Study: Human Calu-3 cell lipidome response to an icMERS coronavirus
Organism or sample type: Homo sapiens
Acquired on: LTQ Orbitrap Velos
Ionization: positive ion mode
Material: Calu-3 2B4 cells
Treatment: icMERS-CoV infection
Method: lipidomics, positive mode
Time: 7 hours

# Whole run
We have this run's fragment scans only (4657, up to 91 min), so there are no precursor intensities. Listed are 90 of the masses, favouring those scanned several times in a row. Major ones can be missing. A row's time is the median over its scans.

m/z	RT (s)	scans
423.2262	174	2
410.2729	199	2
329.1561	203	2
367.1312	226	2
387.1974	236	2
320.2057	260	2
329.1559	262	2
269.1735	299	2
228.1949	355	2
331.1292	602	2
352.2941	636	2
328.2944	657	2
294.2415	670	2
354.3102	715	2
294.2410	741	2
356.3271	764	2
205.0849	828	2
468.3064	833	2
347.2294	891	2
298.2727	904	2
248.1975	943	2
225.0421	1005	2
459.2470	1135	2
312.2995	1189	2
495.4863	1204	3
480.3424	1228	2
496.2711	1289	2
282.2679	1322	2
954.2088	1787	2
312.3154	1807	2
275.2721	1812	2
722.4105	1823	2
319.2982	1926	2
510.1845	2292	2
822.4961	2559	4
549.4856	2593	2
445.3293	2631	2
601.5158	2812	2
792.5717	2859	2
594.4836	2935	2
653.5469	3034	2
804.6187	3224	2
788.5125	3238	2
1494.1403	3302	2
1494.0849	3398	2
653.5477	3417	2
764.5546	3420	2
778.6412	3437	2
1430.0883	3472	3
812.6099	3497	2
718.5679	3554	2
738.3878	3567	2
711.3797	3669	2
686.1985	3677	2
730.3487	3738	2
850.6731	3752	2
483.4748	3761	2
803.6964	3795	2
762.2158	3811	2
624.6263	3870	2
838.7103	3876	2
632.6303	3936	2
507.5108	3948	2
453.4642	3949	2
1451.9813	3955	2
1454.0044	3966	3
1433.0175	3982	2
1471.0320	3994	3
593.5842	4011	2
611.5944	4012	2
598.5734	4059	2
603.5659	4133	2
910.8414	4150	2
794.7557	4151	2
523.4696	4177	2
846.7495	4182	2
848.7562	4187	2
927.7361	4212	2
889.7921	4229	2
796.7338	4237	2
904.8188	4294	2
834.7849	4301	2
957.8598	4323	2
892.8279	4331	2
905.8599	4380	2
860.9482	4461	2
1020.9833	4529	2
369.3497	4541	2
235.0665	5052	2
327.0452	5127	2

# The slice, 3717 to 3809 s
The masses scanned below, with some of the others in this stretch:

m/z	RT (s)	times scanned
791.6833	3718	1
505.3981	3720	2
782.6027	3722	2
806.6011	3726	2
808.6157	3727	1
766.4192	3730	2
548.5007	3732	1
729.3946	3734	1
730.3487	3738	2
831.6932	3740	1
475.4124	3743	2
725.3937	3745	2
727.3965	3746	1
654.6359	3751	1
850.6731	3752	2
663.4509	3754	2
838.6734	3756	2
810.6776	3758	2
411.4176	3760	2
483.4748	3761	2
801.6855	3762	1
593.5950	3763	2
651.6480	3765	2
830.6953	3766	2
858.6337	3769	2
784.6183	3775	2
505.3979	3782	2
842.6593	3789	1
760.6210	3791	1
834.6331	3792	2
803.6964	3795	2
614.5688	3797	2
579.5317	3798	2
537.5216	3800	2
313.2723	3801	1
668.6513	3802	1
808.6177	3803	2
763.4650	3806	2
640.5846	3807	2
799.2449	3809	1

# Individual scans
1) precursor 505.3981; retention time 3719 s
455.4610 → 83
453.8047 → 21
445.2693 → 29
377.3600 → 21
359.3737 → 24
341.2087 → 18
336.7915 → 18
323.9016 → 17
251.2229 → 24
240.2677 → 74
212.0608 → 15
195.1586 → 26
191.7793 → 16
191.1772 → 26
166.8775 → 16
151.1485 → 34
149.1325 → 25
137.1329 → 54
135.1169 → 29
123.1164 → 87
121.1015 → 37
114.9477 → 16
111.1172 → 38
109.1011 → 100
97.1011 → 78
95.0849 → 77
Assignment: Ion formula probably C30H53N2O4+. A better scan would help confirm this. Estimated probability 0.73.
Peak formulas, by exact mass:
- 95.0849 C7H11+
- 97.1011 C7H13+
- 109.1011 C8H13+
- 111.1172 C8H15+
- 121.1015 C9H13+
- 123.1164 C9H15+
- 135.1169 C10H15+
- 137.1329 C10H17+
- 149.1325 C11H17+
- 151.1485 C11H19+
- 240.2677 C16H34N+

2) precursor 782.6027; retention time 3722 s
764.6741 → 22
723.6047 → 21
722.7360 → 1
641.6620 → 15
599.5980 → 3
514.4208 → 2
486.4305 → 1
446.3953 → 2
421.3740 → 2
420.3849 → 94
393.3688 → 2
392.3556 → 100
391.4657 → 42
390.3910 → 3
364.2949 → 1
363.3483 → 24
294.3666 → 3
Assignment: Ion formula probably C45H85NO7P+. A better scan would help confirm this. Estimated probability 0.70.
Peak formulas, by exact mass:
- 420.3849 C27H50NO2+
- 723.6047 C44H84O5P+

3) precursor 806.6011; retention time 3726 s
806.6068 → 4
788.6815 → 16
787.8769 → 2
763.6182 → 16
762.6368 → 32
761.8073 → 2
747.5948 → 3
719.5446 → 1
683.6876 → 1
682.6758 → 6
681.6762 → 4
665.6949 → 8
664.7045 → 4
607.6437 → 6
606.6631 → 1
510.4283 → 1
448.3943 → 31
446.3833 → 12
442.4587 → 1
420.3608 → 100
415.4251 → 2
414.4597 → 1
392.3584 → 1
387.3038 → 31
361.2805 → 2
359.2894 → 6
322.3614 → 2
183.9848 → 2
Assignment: Ion formula C47H85NO7P+; adduct and structure open. Estimated probability 0.97. Class: Glycerophospholipids. A better scan would help confirm this.
Peak formulas, by exact mass:
- 387.3038 C29H39+
- 448.3943 C32H50N+
- 806.6068 C47H85NO7P+ (precursor)

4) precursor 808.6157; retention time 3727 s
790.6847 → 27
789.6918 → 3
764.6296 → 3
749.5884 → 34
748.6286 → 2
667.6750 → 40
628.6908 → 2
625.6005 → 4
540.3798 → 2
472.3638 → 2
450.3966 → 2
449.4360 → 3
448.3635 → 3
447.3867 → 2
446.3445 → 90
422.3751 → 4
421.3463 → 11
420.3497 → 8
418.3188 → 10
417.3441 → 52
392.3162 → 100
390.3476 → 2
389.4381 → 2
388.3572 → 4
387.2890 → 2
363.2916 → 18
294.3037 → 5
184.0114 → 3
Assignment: Ion formula probably C47H87NO7P+. A better scan would help confirm this.

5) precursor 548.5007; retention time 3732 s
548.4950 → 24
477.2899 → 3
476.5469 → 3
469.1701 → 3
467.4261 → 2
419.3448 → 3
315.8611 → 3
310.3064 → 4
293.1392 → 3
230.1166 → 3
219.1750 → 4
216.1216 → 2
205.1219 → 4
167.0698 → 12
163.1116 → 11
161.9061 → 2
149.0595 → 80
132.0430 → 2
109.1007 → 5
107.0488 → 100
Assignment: Likely Irganox 1076, CCCCCCCCCCCCCCCCCCOC(=O)CCc1cc(C(C)(C)C)c(O)c(C(C)(C)C)c1 or a close isomer (C35H62O3, [M+NH4]+). Estimated probability 0.81. Class: Fatty Acyls.
Peak formulas, by exact mass:
- 107.0488 C7H7O+
- 109.1007 C8H13+
- 149.0595 C9H9O2+
- 163.1116 C11H15O+
- 167.0698 C9H11O3+
- 219.1750 C15H23O+

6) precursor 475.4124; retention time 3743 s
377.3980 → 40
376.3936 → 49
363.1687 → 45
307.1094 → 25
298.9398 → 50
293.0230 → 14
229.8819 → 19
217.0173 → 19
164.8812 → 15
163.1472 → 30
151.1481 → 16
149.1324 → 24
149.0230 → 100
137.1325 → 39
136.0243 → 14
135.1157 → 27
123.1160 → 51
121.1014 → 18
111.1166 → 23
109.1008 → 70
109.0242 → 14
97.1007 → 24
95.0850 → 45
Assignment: Ion formula probably C31H55O3+. A better scan would help confirm this.

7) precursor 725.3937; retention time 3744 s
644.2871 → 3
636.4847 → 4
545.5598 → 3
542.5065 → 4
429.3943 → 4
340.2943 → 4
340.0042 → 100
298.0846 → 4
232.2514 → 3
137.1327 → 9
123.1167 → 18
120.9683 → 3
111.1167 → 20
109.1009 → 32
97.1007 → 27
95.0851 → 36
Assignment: By mass alone: 137.1327 C10H17+, 123.1167 C9H15+, 111.1167 C8H15+, 109.1009 C8H13+, 97.1007 C7H13+, 95.0851 C7H11+. No formula scored well. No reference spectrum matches.

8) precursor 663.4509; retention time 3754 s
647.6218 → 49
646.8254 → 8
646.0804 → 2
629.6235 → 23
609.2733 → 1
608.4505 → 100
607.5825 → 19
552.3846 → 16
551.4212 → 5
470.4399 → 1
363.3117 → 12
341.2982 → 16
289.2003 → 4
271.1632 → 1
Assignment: Ion formula C42H64O4P+; adduct and structure open. A better scan would help confirm this. Much of the strong signal is not assigned to this ion.

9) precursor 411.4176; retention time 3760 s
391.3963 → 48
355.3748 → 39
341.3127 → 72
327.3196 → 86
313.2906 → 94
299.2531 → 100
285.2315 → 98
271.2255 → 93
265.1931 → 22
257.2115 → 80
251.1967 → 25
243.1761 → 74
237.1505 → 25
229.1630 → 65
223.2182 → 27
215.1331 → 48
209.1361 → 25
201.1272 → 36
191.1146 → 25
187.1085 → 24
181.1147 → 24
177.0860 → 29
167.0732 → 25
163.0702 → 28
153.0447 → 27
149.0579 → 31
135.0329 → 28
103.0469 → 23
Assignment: Ion formula probably C27H55O2+. A better scan would help confirm this. Much of the strong signal is not assigned to this ion.

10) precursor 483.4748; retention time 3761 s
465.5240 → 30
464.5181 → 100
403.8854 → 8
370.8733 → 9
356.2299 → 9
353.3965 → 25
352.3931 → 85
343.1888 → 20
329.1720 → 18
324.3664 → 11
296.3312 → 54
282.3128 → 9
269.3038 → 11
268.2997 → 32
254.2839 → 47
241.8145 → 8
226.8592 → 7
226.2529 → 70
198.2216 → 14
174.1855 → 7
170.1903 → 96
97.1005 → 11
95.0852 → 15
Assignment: Ion formula probably C31H63O3+. A better scan would help confirm this.

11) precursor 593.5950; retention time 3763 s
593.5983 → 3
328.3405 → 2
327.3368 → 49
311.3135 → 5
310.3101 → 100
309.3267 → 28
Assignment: Likely CCCCCCCCCCCCCCCCCC(=O)NCCNC(=O)CCCCCCCCCCCCCCCCC or a close isomer (C38H76N2O2, [M+H]+). Estimated probability 0.75. Class: Fatty Acyls.
Peak formulas, by exact mass:
- 309.3267 C20H41N2+
- 310.3101 C20H40NO+
- 327.3368 C20H43N2O+
- 593.5983 C38H77N2O2+ (precursor)

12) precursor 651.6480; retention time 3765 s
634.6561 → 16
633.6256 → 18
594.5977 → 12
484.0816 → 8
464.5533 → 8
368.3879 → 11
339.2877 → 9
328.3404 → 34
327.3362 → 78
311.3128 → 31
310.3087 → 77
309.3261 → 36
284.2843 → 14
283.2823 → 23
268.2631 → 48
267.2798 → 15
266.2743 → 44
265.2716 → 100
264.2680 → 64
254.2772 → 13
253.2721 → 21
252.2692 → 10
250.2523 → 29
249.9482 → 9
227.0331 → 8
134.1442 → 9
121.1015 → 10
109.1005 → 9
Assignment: Reads as inorganic or metal-containing ion. A better scan would help confirm this. Estimated probability 0.78.

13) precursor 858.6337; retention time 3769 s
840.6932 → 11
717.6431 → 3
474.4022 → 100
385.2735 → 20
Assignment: Ion formula probably C51H89NO7P+. A better scan would help confirm this.

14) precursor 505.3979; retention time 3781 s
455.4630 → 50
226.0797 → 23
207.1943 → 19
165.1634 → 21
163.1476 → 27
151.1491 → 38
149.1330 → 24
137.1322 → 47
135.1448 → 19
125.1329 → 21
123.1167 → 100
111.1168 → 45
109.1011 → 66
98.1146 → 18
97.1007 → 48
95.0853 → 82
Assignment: Ion formula probably C30H53N2O4+. A better scan would help confirm this. Estimated probability 0.68.
Peak formulas, by exact mass:
- 95.0853 C7H11+
- 97.1007 C7H13+
- 109.1011 C8H13+
- 111.1168 C8H15+
- 123.1167 C9H15+
- 125.1329 C9H17+
- 137.1322 C10H17+
- 149.1330 C11H17+
- 163.1476 C12H19+
- 165.1634 C12H21+

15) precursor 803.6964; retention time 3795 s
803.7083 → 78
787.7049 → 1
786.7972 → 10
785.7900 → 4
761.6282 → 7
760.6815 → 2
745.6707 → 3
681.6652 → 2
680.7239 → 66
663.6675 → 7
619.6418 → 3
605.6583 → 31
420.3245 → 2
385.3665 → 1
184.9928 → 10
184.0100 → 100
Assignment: Ion formula C46H96N2O6P+; adduct and structure open. A better scan would help confirm this.

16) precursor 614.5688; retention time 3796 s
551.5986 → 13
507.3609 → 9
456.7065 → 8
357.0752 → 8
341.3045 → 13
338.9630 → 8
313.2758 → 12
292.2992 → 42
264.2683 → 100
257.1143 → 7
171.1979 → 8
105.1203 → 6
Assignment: Ion formula C37H76NO5+; adduct and structure open. A better scan would help confirm this. Estimated probability 0.93.
Peak formulas, by exact mass:
- 264.2683 C18H34N+
- 292.2992 C20H38N+
- 313.2758 C22H35N+•
- 341.3045 C21H41O3+

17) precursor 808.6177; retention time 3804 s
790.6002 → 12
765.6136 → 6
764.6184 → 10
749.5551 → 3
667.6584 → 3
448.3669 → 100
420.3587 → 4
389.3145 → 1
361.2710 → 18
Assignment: Ion formula probably C47H87NO7P+. Estimated probability 0.71.
Peak formulas, by exact mass:
- 420.3587 C23H51NO3P+
- 765.6136 C46H86O6P+

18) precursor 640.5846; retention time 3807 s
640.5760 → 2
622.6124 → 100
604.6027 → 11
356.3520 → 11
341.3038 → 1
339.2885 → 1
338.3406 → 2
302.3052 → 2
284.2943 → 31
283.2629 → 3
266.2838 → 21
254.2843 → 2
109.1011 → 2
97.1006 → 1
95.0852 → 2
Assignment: Ion formula C39H78NO5+; adduct and structure open. Much of the strong signal is not assigned to this ion.

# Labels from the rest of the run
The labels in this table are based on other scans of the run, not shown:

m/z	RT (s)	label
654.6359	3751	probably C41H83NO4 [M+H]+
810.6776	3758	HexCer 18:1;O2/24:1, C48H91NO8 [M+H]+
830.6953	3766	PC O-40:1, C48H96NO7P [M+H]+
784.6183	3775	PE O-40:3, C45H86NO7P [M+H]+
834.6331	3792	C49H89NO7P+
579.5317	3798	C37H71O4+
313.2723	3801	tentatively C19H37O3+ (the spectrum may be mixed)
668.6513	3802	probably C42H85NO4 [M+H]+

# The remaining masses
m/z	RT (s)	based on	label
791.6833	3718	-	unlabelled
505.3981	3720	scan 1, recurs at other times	tentatively C30H53N2O4+ (perhaps background, or a peak's tail)
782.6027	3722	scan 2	tentatively C45H85NO7P+
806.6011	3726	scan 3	probably C47H85NO7P+
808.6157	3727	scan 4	tentatively C47H87NO7P+
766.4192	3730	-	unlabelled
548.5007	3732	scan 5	likely Irganox 1076 or an isomer, C35H62O3 [M+NH4]+, usually a lab contaminant
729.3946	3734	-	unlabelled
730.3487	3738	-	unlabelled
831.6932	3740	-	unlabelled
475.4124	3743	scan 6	tentatively C31H55O3+
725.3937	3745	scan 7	unlabelled
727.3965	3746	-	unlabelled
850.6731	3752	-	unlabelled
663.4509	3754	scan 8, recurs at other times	probably C42H64O4P+ (the spectrum may be mixed) (perhaps background, or a peak's tail)
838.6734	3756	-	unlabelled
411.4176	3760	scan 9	tentatively C27H55O2+ (the spectrum may be mixed)
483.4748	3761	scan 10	tentatively C31H63O3+
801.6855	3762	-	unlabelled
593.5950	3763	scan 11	likely CCCCCCCCCCCCCCCCCC(=O)NCCNC(=O)CCCCCCCCCCCCCCCCC or an isomer, C38H76N2O2 [M+H]+, usually a lab contaminant
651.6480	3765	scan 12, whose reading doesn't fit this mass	unlabelled
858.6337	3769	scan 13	tentatively C51H89NO7P+
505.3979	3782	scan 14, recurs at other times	tentatively C30H53N2O4+ (perhaps background, or a peak's tail)
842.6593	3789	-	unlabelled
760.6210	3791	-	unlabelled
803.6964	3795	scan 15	probably C46H96N2O6P+
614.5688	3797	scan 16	probably C37H76NO5+
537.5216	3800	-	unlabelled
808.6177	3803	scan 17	tentatively C47H87NO7P+
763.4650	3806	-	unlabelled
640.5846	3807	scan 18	probably C39H78NO5+ (the spectrum may be mixed)
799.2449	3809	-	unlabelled